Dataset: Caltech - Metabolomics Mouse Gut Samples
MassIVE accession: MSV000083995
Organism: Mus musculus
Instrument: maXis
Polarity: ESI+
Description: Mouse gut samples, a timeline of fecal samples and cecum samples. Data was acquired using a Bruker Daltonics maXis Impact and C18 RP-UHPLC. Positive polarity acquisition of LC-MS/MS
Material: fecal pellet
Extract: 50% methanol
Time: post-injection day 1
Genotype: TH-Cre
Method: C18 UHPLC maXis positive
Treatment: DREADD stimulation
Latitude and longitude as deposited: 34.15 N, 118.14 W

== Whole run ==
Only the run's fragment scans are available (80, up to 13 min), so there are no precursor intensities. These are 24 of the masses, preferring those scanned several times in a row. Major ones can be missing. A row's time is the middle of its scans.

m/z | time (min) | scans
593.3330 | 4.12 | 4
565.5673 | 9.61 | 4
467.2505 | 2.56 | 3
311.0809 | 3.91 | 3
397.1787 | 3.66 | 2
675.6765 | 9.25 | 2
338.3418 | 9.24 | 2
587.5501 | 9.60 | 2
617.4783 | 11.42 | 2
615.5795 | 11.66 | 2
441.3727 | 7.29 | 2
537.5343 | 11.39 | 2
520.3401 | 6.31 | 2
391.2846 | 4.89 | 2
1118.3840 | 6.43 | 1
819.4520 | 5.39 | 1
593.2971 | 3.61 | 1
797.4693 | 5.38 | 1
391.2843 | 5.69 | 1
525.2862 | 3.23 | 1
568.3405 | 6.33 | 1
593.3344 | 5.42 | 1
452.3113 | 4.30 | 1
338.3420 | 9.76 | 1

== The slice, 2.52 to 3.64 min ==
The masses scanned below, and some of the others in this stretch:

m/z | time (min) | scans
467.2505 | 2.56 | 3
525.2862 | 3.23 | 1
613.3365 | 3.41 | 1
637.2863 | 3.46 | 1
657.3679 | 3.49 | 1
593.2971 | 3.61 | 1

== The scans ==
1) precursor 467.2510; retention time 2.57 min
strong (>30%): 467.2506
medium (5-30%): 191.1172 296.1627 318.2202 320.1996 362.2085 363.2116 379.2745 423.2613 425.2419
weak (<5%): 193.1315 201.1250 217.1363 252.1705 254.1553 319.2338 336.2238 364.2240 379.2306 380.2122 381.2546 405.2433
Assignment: C22H35N4O7+; most likely C22H34N4O7 as [M+H]+. No structure assigned. Estimated probability 0.81. Likely class: Carboxylic acids and derivatives.
Assigned peaks:
- 467.2506 = C22H35N4O7+ (precursor)
- 423.2613 = C21H35N4O5+ loss of CO2
- 379.2306 = C19H31N4O4+ loss of C3H4O3
- 364.2240 = C19H30N3O4+ loss of C3H5NO3
- 362.2085 = C19H28N3O4+ loss of C3H7NO3
- 320.1996 = C20H24N4+•
- 319.2338 = C14H31N4O4+ loss of C8H4O3
- 318.2202 = C20H30O3+•
- 296.1627 = C19H22NO2+
- 252.1705 = C13H22N3O2+
- 201.1250 = C12H15N3+•
- 193.1315 = C11H17N2O+
- 191.1172 = C11H15N2O+
Ranked candidates for C22H34N4O7 [M+H]+:
- CC(=O)NC(CCCCN=c1ccn(CCCCC(NC(C)=O)C(=O)O)c(C)c1O)C(=O)O (0.13)
- none of these (0.87)

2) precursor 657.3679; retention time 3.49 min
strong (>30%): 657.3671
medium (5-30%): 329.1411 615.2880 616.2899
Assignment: Composition C28H58NaO15+; not identified further. Another ion of the same compound would help confirm this.

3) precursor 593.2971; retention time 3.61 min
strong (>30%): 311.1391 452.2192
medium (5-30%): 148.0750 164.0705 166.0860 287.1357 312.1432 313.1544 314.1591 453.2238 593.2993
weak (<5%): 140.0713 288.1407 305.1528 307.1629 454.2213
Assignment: C32H41N4O7+; most likely C32H40N4O7 as [M+H]+. No structure assigned. Estimated probability 0.87. Likely class: Tetrapyrroles and derivatives.
Assigned peaks:
- 593.2993 = C32H41N4O7+ (precursor)
- 313.1544 = C18H21N2O3+
- 311.1391 = C18H19N2O3+
- 166.0860 = C9H12NO2+
- 164.0705 = C9H10NO2+
- 148.0750 = C9H10NO+
- 140.0713 = C7H10NO2+

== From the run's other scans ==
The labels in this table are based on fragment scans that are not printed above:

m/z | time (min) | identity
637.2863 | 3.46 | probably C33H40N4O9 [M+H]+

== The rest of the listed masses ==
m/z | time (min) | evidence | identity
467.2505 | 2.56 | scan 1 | probably C22H34N4O7 [M+H]+
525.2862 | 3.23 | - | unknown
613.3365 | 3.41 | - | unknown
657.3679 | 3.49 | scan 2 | probably C28H58NaO15+
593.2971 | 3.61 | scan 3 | probably C32H40N4O7 [M+H]+